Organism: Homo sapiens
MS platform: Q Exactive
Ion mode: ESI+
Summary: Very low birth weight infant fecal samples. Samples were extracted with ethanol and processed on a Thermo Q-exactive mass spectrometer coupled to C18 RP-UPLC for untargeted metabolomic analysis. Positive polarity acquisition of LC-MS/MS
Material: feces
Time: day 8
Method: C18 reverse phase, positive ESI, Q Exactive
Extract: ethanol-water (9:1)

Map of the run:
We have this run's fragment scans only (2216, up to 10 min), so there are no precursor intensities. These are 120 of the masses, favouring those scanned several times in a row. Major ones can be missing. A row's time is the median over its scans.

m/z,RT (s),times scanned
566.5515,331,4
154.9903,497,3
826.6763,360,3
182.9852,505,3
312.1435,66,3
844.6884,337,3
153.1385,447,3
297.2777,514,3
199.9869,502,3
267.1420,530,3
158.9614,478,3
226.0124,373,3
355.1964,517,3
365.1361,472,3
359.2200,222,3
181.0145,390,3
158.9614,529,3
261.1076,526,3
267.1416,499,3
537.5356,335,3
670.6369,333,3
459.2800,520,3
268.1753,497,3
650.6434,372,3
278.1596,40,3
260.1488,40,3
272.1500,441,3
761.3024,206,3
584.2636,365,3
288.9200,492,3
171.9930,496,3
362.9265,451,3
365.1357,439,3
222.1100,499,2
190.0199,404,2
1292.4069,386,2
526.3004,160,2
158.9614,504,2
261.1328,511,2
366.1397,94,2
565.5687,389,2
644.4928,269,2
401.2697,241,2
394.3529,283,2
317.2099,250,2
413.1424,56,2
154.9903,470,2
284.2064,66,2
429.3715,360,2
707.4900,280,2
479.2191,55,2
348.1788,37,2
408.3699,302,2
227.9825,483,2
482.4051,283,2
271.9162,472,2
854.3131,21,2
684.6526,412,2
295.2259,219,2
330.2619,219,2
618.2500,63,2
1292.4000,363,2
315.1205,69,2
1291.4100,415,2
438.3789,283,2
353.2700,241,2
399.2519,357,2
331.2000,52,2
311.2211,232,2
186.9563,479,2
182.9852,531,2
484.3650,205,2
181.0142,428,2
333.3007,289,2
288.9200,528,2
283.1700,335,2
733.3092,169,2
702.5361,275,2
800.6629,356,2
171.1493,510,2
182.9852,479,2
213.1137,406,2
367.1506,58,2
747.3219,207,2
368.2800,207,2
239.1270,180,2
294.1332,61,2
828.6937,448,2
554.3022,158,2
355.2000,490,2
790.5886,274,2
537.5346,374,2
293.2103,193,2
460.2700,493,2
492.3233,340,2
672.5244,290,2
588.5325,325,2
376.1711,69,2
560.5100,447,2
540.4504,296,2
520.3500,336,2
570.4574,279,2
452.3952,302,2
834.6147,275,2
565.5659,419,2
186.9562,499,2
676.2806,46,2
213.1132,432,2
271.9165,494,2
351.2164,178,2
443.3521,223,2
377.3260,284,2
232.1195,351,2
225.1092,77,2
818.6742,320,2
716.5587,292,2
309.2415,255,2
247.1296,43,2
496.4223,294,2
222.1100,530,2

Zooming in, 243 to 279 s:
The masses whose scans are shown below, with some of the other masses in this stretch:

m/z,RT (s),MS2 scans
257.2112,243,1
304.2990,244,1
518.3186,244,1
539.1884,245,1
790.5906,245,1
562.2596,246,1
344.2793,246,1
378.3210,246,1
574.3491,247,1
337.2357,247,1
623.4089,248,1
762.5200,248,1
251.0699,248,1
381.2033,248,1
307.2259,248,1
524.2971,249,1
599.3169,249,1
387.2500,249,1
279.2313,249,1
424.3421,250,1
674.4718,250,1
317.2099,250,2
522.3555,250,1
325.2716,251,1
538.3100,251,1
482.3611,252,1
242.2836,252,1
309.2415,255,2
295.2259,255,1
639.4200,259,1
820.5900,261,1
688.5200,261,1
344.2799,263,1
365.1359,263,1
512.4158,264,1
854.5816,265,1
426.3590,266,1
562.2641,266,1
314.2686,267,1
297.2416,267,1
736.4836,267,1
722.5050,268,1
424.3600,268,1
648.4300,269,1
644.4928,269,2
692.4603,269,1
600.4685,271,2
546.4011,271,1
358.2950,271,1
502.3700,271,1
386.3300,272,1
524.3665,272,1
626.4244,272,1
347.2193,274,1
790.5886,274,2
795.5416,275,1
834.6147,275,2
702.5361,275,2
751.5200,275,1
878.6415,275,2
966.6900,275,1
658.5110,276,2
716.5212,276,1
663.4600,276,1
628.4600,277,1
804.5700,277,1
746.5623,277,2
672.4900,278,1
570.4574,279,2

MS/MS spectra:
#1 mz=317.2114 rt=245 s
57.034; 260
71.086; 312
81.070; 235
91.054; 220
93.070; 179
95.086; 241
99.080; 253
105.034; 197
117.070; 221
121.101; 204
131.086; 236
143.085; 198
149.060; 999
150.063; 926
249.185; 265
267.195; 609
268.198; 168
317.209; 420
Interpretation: Composition C20H29O3+; not identified further. Estimated probability 0.99.
Peaks: 317.209 C20H29O3+ (precursor); 267.195 C16H27O3+ (C4H2 lost); 249.185 C16H25O2+ (C4H4O lost); 149.060 C9H9O2+ (C11H20O lost); 143.085 C11H11+ (C9H18O3 lost); 131.086 C10H11+ (C10H18O3 lost); 121.101 C9H13+ (C11H16O3 lost); 117.070 C9H9+; 105.034 C7H5O+; 99.080 C6H11O+; 95.086 C7H11+; 93.070 C7H9+; 91.054 C7H7+; 81.070 C6H9+; 71.086 C5H11+; 57.034 C3H5O+

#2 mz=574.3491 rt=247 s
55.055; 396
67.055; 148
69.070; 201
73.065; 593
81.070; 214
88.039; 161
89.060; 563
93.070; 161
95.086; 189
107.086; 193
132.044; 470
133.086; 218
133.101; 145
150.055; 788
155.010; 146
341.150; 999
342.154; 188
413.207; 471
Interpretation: By mass alone: 133.101 C10H13+, 107.086 C8H11+, 95.086 C7H11+, 93.070 C7H9+, 89.060 C4H9O2+, 88.039 C3H6NO2+, 81.070 C6H9+, 69.070 C5H9+, 67.055 C5H7+, 55.055 C4H7+. Possible markers: 89.060 (polyethylene glycol unit). Formula candidates: C29H53NO8P+, score 0.28; C31H48N3O7+, score 0.10.

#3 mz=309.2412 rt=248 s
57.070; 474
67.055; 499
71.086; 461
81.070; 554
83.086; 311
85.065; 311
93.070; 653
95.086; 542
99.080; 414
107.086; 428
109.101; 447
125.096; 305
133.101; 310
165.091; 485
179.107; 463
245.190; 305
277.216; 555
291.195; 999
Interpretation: Composition C19H33O3+; not identified further. Estimated probability 1.00. Likely class: Fatty Acyls.
Peaks: 277.216 C18H29O2+ (CH4O lost); 245.190 C17H25O+; 179.107 C11H15O2+ (C8H18O lost); 165.091 C10H13O2+ (C9H20O lost); 133.101 C10H13+ (C9H20O3 lost); 125.096 C8H13O+ (C11H20O2 lost); 109.101 C8H13+; 107.086 C8H11+; 99.080 C6H11O+; 95.086 C7H11+; 93.070 C7H9+; 85.065 C5H9O+; 83.086 C6H11+; 81.070 C6H9+; 71.086 C5H11+; 67.055 C5H7+; 57.070 C4H9+

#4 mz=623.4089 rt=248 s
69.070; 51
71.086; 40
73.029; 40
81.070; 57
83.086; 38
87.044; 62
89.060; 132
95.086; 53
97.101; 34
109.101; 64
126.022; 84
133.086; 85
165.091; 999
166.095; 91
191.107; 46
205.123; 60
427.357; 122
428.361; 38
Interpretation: By mass alone: 109.101 C8H13+, 95.086 C7H11+, 89.060 C4H9O2+, 87.044 C4H7O2+, 81.070 C6H9+, 69.070 C5H9+.

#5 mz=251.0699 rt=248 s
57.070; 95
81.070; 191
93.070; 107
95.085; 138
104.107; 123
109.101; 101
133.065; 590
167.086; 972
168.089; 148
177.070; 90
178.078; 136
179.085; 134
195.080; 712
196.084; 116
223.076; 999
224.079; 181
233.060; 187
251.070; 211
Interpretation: Likely formula C16H10O3 ([M+H]+, ion C16H11O3+). Estimated probability 0.97.
Peaks: 251.070 C16H11O3+ (precursor); 233.060 C16H9O2+ (H2O lost); 223.076 C15H11O2+ (CO lost); 195.080 C14H11O+ (C2O2 lost); 179.085 C14H11+ (C2O3 lost); 178.078 C14H10+•; 177.070 C14H9+ (C2H2O3 lost); 167.086 C13H11+ (C3O3 lost)
Ranked candidates for C16H10O3 [M+H]+: 2-oxo-3-phenylchromene-4-carbaldehyde, O=Cc1c(-c2ccccc2)c(=O)oc2ccccc12 0.08; 2,3-Diphenylmaleic anhydride, O=C1OC(=O)C(c2ccccc2)=C1c1ccccc1 0.07; O=Cc1ccccc1-c1cc2ccccc2oc1=O (in silico) 0.07; not listed 0.78

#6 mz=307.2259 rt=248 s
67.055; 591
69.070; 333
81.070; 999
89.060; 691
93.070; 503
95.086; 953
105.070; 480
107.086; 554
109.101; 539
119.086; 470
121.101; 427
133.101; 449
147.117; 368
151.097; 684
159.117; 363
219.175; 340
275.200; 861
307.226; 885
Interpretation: Composition C19H31O3+; not identified further. Estimated probability 1.00.
Peaks: 307.226 C19H31O3+ (precursor); 275.200 C18H27O2+ (CH4O lost); 219.175 C15H23O+ (C4H8O2 lost); 159.117 C12H15+ (C7H16O3 lost); 147.117 C11H15+ (C8H16O3 lost); 133.101 C10H13+ (C9H18O3 lost); 121.101 C9H13+ (C10H18O3 lost); 119.086 C9H11+ (C10H20O3 lost); 109.101 C8H13+ (C11H18O3 lost); 107.086 C8H11+; 105.070 C8H9+; 95.086 C7H11+; 93.070 C7H9+; 81.070 C6H9+; 69.070 C5H9+; 67.055 C5H7+
Ranked candidates for C19H30O3 [M+H]+: CCC=CCC1C(=O)C=CC1CCCCCCCC(=O)OC 0.10; not listed 0.90

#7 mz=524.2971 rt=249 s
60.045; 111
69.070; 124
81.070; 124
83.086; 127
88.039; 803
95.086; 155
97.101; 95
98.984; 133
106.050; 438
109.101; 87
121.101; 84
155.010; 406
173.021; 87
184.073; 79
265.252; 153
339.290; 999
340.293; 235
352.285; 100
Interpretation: [M+H]+ of C24H46NO9P. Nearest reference: LPS 18:1; the fit is partial. The chain is known only by its carbons and double bonds. Belongs to lysophosphatidylserine.
Peaks: 352.285 C21H38NO3+ (C3H9O6P lost); 339.290 C21H39O3+ (C3H8NO6P lost); 265.252 C18H33O+; 173.021 C3H10O6P+; 155.010 C3H8O5P+; 121.101 C9H13+; 109.101 C8H13+; 106.050 C3H8NO3+; 98.984 H4O4P+; 88.039 C3H6NO2+; 81.070 C6H9+

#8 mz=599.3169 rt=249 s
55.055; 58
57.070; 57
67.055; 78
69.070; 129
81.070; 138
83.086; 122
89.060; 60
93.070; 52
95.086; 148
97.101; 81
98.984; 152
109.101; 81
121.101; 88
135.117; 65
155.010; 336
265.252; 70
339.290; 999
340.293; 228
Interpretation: Lipid LPI 18:1 (C27H51O12P, [M+H]+); chains and positions are not fixed. Estimated probability 0.95.
Peaks: 339.290 C21H39O3+; 265.252 C18H33O+; 155.010 C3H8O5P+; 135.117 C10H15+; 121.101 C9H13+; 109.101 C8H13+; 98.984 H4O4P+; 97.101 C7H13+; 95.086 C7H11+; 93.070 C7H9+; 89.060 C4H9O2+; 83.086 C6H11+; 81.070 C6H9+; 69.070 C5H9+; 67.055 C5H7+; 57.070 C4H9+; 55.055 C4H7+

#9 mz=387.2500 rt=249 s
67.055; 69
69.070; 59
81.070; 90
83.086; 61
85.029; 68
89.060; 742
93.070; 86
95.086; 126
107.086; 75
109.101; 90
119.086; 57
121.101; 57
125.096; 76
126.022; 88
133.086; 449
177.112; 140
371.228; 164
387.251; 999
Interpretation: Best ion formula, uncertain: C22H36NaO4+. Estimated probability 0.51.
Peaks: 387.251 C22H36NaO4+ (precursor); 125.096 C8H13O+; 121.101 C9H13+; 119.086 C9H11+; 109.101 C8H13+; 107.086 C8H11+; 95.086 C7H11+; 93.070 C7H9+; 85.029 C4H5O2+; 83.086 C6H11+; 81.070 C6H9+; 69.070 C5H9+; 67.055 C5H7+

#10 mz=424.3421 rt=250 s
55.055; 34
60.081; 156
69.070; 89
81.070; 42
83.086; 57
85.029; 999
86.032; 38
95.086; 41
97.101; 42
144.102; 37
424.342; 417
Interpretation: Composition C25H46NO4+; not identified further. Estimated probability 1.00. Likely class: Fatty Acyls.
Peaks: 424.342 C25H46NO4+ (precursor); 97.101 C7H13+; 95.086 C7H11+; 85.029 C4H5O2+; 83.086 C6H11+; 81.070 C6H9+; 69.070 C5H9+; 60.081 C3H10N+

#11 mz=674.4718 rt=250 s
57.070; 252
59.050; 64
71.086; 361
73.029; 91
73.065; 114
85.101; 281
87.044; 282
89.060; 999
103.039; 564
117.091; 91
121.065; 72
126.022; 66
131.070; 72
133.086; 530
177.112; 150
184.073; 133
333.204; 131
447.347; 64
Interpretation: Tentatively CCCCCCCCCCOCCOCCOCCOCCOCCOCCOCCOCCOCCOCCOCC(=O)O or a related isomer (C32H64O13, [M+NH4]+). Estimated probability 0.61.
Peaks: 333.204 C20H29O4+; 177.112 C8H17O4+; 133.086 C6H13O3+; 131.070 C6H11O3+; 121.065 C8H9O+; 117.091 C6H13O2+; 103.039 C4H7O3+; 89.060 C4H9O2+; 87.044 C4H7O2+; 85.101 C6H13+; 73.065 C4H9O+; 73.029 C3H5O2+; 71.086 C5H11+; 59.050 C3H7O+; 57.070 C4H9+

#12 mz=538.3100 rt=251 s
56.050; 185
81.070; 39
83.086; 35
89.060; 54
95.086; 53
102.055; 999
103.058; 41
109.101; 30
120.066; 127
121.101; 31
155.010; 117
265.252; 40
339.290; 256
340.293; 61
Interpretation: Likely formula C25H48NO9P ([M+H]+, ion C25H49NO9P+). Estimated probability 0.97. Likely class: Glycerophospholipids.
Peaks: 339.290 C21H39O3+ (C4H10NO6P lost); 155.010 C3H8O5P+; 120.066 C4H10NO3+; 102.055 C4H8NO2+; 95.086 C7H11+; 89.060 C4H9O2+; 56.050 C3H6N+
Ranked candidates for C25H48NO9P [M+H]+: CCCCCCCCC=CCCCCCCCC(=O)OCC(O)COP(=O)(O)OC(C)C(N)C(=O)O 0.28; not listed 0.72

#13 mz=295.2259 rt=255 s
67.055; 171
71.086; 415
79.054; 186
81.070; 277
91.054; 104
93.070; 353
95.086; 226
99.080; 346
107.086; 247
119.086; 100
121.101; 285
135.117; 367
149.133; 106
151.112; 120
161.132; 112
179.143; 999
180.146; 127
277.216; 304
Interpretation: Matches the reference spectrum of FA 18:3;O: C18H30O3, ion [M+H]+. Class: fatty acid.
Peaks: 277.216 C18H29O2+ (H2O lost); 179.143 C12H19O+ (C6H12O2 lost); 161.132 C12H17+ (C6H14O3 lost); 151.112 C10H15O+ (C8H16O2 lost); 149.133 C11H17+ (C7H14O3 lost); 135.117 C10H15+ (C8H16O3 lost); 121.101 C9H13+ (C9H18O3 lost); 119.086 C9H11+ (C9H20O3 lost); 107.086 C8H11+ (C10H20O3 lost); 99.080 C6H11O+ (C12H20O2 lost); 95.086 C7H11+; 93.070 C7H9+; 91.054 C7H7+; 81.070 C6H9+; 79.054 C6H7+; 71.086 C5H11+; 67.055 C5H7+

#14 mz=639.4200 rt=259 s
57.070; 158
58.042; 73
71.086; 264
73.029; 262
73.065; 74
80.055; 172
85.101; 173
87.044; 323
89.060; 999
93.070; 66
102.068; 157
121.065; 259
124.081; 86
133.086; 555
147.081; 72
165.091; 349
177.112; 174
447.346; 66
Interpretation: By mass alone: 93.070 C7H9+, 89.060 C4H9O2+, 87.044 C4H7O2+, 85.101 C6H13+, 73.029 C3H5O2+, 71.086 C5H11+, 57.070 C4H9+. Possible markers: 89.060 (polyethylene glycol unit).

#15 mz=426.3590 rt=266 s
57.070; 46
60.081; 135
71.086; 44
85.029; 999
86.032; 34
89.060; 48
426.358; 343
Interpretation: Composition C25H48NO4+; not identified further. Estimated probability 1.00. Likely class: Fatty Acyls.
Peaks: 426.358 C25H48NO4+ (precursor); 85.029 C4H5O2+; 71.086 C5H11+; 60.081 C3H10N+; 57.070 C4H9+

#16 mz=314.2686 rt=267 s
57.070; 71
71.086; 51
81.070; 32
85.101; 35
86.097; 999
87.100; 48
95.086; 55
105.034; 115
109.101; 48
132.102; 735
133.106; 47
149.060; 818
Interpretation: Likely formula C18H35NO3 ([M+H]+, ion C18H36NO3+). Estimated probability 0.98. Likely class: Carboxylic acids and derivatives.
Peaks: 132.102 C6H14NO2+ (C12H22O lost); 109.101 C8H13+; 105.034 C7H5O+; 95.086 C7H11+; 86.097 C5H12N+; 71.086 C5H11+; 57.070 C4H9+
Ranked candidates for C18H35NO3 [M+H]+: 2-(dodecanoylamino)-4-methylpentanoic acid, CCCCCCCCCCCC(=O)NC(CC(C)C)C(=O)O 0.13; not listed 0.87

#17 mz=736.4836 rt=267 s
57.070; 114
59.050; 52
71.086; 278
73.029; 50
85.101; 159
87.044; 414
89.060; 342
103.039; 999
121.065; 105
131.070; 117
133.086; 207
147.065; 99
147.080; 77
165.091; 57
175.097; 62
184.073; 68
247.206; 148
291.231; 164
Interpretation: Likely formula C37H66O13 ([M+NH4]+, ion C37H70NO13+). Estimated probability 0.99. Likely class: Phenol ethers.
Peaks: 291.231 C19H31O2+; 247.206 C17H27O+; 175.097 C8H15O4+; 165.091 C10H13O2+; 147.080 C10H11O+; 147.065 C6H11O4+; 133.086 C6H13O3+; 131.070 C6H11O3+; 121.065 C8H9O+; 103.039 C4H7O3+; 89.060 C4H9O2+; 87.044 C4H7O2+; 85.101 C6H13+; 73.029 C3H5O2+; 71.086 C5H11+; 59.050 C3H7O+; 57.070 C4H9+
Ranked candidates for C37H66O13 [M+NH4]+: CCCCCCCCCc1ccc(OCCOCCOCCOCCOCCOCCOCCOCCOCCOCCOCC(=O)O)cc1 0.45; CCC(C)CCC(CC)c1ccc(OCCOCCOCCOCCOCCOCCOCCOCCOCCOCCOCC(=O)O)cc1 0.07; not listed 0.48

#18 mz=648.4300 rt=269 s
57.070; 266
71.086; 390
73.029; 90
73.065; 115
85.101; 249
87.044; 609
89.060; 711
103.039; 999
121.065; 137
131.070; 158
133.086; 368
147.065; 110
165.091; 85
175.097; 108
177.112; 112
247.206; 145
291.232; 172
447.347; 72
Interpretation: Level 3: related to the [M+NH4]+ ion of Nonoxynol-9, CCCCCCCCCc1ccc(OCCOCCOCCOCCOCCOCCOCCOCCOCCO)cc1, with +O -H2 (+13.9793 Da). Formula C33H58O11, [M+NH4]+. Treat the relationship as a lead only.
Peaks: 291.232 C19H31O2+; 247.206 C17H27O+; 177.112 C8H17O4+; 175.097 C8H15O4+; 165.091 C10H13O2+; 147.065 C6H11O4+; 133.086 C6H13O3+; 131.070 C6H11O3+; 121.065 C8H9O+; 103.039 C4H7O3+; 89.060 C4H9O2+; 87.044 C4H7O2+; 85.101 C6H13+; 71.086 C5H11+; 57.070 C4H9+

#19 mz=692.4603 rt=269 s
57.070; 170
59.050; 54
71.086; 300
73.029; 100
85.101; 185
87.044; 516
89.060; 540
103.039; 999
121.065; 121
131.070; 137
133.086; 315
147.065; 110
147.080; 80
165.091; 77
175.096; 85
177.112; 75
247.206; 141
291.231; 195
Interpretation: Tentatively CCCCCCCCCc1ccc(OCCOCCOCCOCCOCCOCCOCCOCCOCCOCC(=O)O)cc1 or a related isomer (C35H62O12, [M+NH4]+). Estimated probability 0.53.
Peaks: 291.231 C19H31O2+; 247.206 C17H27O+; 177.112 C8H17O4+; 175.096 C8H15O4+; 165.091 C10H13O2+; 147.080 C10H11O+; 147.065 C6H11O4+; 133.086 C6H13O3+; 131.070 C6H11O3+; 121.065 C8H9O+; 103.039 C4H7O3+; 89.060 C4H9O2+; 87.044 C4H7O2+; 85.101 C6H13+; 73.029 C3H5O2+; 71.086 C5H11+; 59.050 C3H7O+; 57.070 C4H9+
Ranked candidates for C35H62O12 [M+NH4]+: CCCCCCCCCc1ccc(OCCOCCOCCOCCOCCOCCOCCOCCOCCOCC(=O)O)cc1 0.42; CCC(C)CCC(CC)c1ccc(OCCOCCOCCOCCOCCOCCOCCOCCOCCOCC(=O)O)cc1 0.06; not listed 0.52

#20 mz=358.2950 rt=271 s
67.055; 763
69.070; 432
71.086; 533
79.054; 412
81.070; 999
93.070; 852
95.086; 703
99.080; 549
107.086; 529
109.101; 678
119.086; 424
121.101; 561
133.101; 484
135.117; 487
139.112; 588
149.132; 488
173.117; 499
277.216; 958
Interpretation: Composition C20H40NO4+; not identified further. Estimated probability 0.99.
Peaks: 277.216 C18H29O2+; 173.117 C9H17O3+ (C11H23NO lost); 149.132 C11H17+; 139.112 C9H15O+; 135.117 C10H15+; 133.101 C10H13+; 121.101 C9H13+; 119.086 C9H11+; 109.101 C8H13+; 107.086 C8H11+; 99.080 C6H11O+; 95.086 C7H11+; 93.070 C7H9+; 81.070 C6H9+; 79.054 C6H7+; 71.086 C5H11+; 69.070 C5H9+; 67.055 C5H7+

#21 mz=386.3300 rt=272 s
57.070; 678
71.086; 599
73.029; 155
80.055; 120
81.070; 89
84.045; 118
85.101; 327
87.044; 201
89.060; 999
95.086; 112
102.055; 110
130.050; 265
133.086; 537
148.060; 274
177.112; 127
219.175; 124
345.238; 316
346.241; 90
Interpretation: By mass alone: 130.050 C5H8NO3+, 102.055 C4H8NO2+, 95.086 C7H11+, 89.060 C4H9O2+, 87.044 C4H7O2+, 85.101 C6H13+, 84.045 C4H6NO+, 81.070 C6H9+, 73.029 C3H5O2+, 71.086 C5H11+, 57.070 C4H9+. Possible markers: 89.060 (polyethylene glycol unit).

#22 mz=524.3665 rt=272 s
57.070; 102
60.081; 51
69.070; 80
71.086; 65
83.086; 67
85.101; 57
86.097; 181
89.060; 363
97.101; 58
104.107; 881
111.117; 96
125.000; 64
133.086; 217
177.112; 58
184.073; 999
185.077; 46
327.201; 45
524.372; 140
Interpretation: Composition C26H55NO7P+; not identified further. Estimated probability 1.00. Likely class: Glycerophospholipids.
Peaks: 524.372 C26H55NO7P+ (precursor); 184.073 C5H15NO4P+; 125.000 C2H6O4P+; 111.117 C8H15+; 104.107 C5H14NO+; 97.101 C7H13+; 86.097 C5H12N+; 85.101 C6H13+; 83.086 C6H11+; 71.086 C5H11+; 69.070 C5H9+; 60.081 C3H10N+; 57.070 C4H9+

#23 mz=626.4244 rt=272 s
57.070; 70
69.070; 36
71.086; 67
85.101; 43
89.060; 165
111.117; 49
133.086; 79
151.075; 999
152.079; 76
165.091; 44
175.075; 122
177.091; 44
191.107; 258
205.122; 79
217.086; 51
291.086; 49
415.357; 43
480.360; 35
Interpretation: Likely formula C34H56O9 ([M+NH4]+, ion C34H60NO9+). Estimated probability 0.95. Likely class: Prenol lipids.
Peaks: 415.357 C28H47O2+; 291.086 C15H15O6+; 217.086 C13H13O3+; 205.122 C13H17O2+; 191.107 C12H15O2+; 177.091 C11H13O2+; 175.075 C11H11O2+; 165.091 C10H13O2+; 151.075 C9H11O2+; 111.117 C8H15+; 85.101 C6H13+; 71.086 C5H11+; 57.070 C4H9+

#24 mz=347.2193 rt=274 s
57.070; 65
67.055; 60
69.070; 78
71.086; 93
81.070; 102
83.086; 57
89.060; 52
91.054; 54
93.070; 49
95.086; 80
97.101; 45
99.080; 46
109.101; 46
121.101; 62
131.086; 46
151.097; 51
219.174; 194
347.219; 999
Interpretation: A weak lead: FA 18:3;O2 methyl ester, C19H32O4, [M+Na]+. Another ion of the same compound would help confirm this. Estimated probability 0.60.
Peaks: 347.219 C19H32NaO4+ (precursor); 219.174 C15H23O+ (C4H9NaO3 lost); 151.097 C6H15O4+ (C13H17Na lost); 131.086 C10H11+; 121.101 C9H13+; 109.101 C8H13+; 99.080 C6H11O+; 97.101 C7H13+; 95.086 C7H11+; 93.070 C7H9+; 91.054 C7H7+; 83.086 C6H11+; 81.070 C6H9+; 71.086 C5H11+; 69.070 C5H9+; 67.055 C5H7+; 57.070 C4H9+

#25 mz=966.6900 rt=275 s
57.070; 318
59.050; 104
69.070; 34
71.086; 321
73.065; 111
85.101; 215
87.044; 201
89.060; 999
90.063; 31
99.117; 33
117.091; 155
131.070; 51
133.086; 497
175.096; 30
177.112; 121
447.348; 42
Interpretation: Tentatively CCCCCCCCCCCCCOCCOCCOCCOCCOCCOCCOCCOCCOCCOCCOCCOCCOCCOCCOCCOCCOCCO or a related isomer (C47H96O18, [M+NH4]+). Estimated probability 0.51.
Peaks: 447.348 C28H47O4+; 177.112 C8H17O4+; 133.086 C6H13O3+; 131.070 C6H11O3+; 117.091 C6H13O2+; 89.060 C4H9O2+; 87.044 C4H7O2+; 85.101 C6H13+; 73.065 C4H9O+; 71.086 C5H11+; 59.050 C3H7O+; 57.070 C4H9+
Ranked candidates for C47H96O18 [M+NH4]+: CCCCCCCCCCCCCOCCOCCOCCOCCOCCOCCOCCOCCOCCOCCOCCOCCOCCOCCOCCOCCOCCO 0.28; CC(C)CCCCCCCCCCOCCOCCOCCOCCOCCOCCOCCOCCOCCOCCOCCOCCOCCOCCOCCOCCOCCO 0.15; not listed 0.57

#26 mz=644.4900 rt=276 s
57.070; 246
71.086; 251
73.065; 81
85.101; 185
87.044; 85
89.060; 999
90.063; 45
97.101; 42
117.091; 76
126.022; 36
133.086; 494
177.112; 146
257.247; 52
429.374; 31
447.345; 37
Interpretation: Tentatively CCCCCCCCCCCCOCCOCCOCCOCCOCCOCCOCCOCCOCCOCCO or a related isomer (C32H66O11, [M+NH4]+). Estimated probability 0.54. Likely class: Organooxygen compounds.
Peaks: 257.247 C16H33O2+; 177.112 C8H17O4+; 133.086 C6H13O3+; 117.091 C6H13O2+; 97.101 C7H13+; 89.060 C4H9O2+; 87.044 C4H7O2+; 85.101 C6H13+; 73.065 C4H9O+; 71.086 C5H11+; 57.070 C4H9+

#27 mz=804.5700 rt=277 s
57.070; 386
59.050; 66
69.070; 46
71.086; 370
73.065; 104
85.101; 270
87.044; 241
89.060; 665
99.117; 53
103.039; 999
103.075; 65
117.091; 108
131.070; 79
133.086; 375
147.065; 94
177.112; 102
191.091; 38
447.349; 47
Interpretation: Likely formula C39H78O15 ([M+NH4]+, ion C39H82NO15+). Estimated probability 0.96. Likely class: Carboxylic acids and derivatives.
Peaks: 177.112 C8H17O4+; 147.065 C6H11O4+; 133.086 C6H13O3+; 131.070 C6H11O3+; 117.091 C6H13O2+; 103.075 C5H11O2+; 103.039 C4H7O3+; 99.117 C7H15+; 89.060 C4H9O2+; 87.044 C4H7O2+; 85.101 C6H13+; 73.065 C4H9O+; 71.086 C5H11+; 69.070 C5H9+; 59.050 C3H7O+; 57.070 C4H9+
Ranked candidates for C39H78O15 [M+NH4]+: CCCCCCCCCCCCCOCCOCCOCCOCCOCCOCCOCCOCCOCCOCCOCCOCCOCC(=O)O 0.44; CCCCCCCCCCCCCOC(=O)COCCOCCOCCOCCOCCOCCOCCOCCOCCOCCOCCOCCO (in silico) 0.03; CCCCCCCCCCCCOCCOCCOCCOCCOCCOCCOCCOCCOCCOCCOCCOCCOCC(=O)OC 0.03; not listed 0.50

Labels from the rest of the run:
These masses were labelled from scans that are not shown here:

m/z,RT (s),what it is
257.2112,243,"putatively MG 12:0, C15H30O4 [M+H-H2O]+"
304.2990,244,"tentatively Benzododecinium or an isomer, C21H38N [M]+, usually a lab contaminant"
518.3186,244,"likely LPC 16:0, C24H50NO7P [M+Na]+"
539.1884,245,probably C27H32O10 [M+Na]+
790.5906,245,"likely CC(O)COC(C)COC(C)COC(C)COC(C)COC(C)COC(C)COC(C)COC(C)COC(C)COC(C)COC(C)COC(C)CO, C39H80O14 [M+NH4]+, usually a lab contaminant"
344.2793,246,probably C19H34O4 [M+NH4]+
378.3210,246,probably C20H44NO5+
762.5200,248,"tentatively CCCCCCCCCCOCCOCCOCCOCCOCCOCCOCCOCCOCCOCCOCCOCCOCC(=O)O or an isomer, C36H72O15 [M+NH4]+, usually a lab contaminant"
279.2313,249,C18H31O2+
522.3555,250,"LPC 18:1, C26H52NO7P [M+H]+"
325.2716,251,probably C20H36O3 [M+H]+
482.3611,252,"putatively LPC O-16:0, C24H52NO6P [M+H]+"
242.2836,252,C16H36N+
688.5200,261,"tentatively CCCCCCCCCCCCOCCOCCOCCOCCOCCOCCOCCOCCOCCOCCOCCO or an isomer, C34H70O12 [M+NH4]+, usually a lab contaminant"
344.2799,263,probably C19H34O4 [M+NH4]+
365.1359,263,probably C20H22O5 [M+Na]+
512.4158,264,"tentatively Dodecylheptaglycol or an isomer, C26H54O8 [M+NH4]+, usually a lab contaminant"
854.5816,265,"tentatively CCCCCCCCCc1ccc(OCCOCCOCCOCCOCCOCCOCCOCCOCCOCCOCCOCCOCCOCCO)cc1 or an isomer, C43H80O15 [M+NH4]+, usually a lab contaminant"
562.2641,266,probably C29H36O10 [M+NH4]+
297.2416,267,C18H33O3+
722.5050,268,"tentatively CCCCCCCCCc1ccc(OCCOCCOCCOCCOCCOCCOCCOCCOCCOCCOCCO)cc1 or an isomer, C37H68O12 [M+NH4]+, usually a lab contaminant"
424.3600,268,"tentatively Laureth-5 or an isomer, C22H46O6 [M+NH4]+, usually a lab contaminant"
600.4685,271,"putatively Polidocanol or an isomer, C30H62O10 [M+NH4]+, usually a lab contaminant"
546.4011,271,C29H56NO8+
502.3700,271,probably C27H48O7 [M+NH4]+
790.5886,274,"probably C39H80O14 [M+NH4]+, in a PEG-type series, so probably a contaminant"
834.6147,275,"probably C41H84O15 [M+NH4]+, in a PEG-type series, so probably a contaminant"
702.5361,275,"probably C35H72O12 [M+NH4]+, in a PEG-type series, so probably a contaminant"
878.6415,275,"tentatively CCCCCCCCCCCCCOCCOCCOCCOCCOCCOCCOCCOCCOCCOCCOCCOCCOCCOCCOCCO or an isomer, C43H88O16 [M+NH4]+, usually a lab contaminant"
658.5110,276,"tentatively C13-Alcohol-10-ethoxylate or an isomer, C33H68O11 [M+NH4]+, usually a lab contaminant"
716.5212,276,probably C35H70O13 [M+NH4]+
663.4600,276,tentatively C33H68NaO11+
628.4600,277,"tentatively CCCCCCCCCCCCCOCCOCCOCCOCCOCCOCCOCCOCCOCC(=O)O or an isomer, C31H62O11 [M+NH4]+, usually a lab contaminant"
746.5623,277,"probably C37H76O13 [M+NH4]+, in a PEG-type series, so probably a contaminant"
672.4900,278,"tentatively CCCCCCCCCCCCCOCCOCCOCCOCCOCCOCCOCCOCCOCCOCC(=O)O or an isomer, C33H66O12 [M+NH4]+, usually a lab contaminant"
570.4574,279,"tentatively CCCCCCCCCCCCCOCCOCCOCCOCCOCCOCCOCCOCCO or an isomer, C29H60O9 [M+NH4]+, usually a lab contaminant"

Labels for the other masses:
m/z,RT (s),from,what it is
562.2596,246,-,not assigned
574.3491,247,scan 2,not assigned
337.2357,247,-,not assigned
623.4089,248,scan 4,not assigned
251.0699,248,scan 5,probably C16H10O3 [M+H]+
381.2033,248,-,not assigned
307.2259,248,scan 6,C19H31O3+
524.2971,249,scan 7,"tentatively LPS 18:1 or an isomer, C24H46NO9P [M+H]+"
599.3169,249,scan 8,"LPI 18:1, C27H51O12P [M+H]+"
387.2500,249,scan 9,tentatively C22H36NaO4+
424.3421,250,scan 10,C25H46NO4+
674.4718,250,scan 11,"tentatively CCCCCCCCCCOCCOCCOCCOCCOCCOCCOCCOCCOCCOCCOCC(=O)O or an isomer, C32H64O13 [M+NH4]+, usually a lab contaminant"
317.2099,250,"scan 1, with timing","C20H29O3+, though it may just be [M+Na]+ of the molecule that gives 295.2259 (putatively FA 18:3;O)"
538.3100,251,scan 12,probably C25H48NO9P [M+H]+
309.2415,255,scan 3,C19H33O3+
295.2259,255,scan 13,"putatively FA 18:3;O, C18H30O3 [M+H]+"
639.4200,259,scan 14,not assigned
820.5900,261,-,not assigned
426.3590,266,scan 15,C25H48NO4+
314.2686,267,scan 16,probably C18H35NO3 [M+H]+
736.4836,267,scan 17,probably C37H66O13 [M+NH4]+
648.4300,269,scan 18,probably C33H58O11 [M+NH4]+
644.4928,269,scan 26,"tentatively CCCCCCCCCCCCOCCOCCOCCOCCOCCOCCOCCOCCOCCOCCO or an isomer, C32H66O11 [M+NH4]+, usually a lab contaminant"
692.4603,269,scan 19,"tentatively CCCCCCCCCc1ccc(OCCOCCOCCOCCOCCOCCOCCOCCOCCOCC(=O)O)cc1 or an isomer, C35H62O12 [M+NH4]+, usually a lab contaminant"
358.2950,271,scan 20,C20H40NO4+
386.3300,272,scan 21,not assigned
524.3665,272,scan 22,C26H55NO7P+
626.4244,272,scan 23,probably C34H56O9 [M+NH4]+
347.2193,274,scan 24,"tentatively FA 18:3;O2 methyl ester, C19H32O4 [M+Na]+"
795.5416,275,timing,"probably [M+Na]+ of the molecule that gives 790.5886 (C39H80O14), in a PEG-type series, so probably a contaminant"
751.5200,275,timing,"probably [M+Na]+ of the molecule that gives 746.5623 (C37H76O13), in a PEG-type series, so probably a contaminant"
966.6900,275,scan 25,"tentatively CCCCCCCCCCCCCOCCOCCOCCOCCOCCOCCOCCOCCOCCOCCOCCOCCOCCOCCOCCOCCOCCO or an isomer, C47H96O18 [M+NH4]+, usually a lab contaminant"
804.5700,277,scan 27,probably C39H78O15 [M+NH4]+

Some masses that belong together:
- At 274 s, 2 masses probably come from one molecule, C39H80O14, in a PEG-type series, so probably a contaminant: 790.5886 [M+NH4]+ and 795.5416 [M+Na]+.
- At 277 s, 2 masses probably come from one molecule, C37H76O13, in a PEG-type series, so probably a contaminant: 746.5623 [M+NH4]+ and 751.5200 [M+Na]+.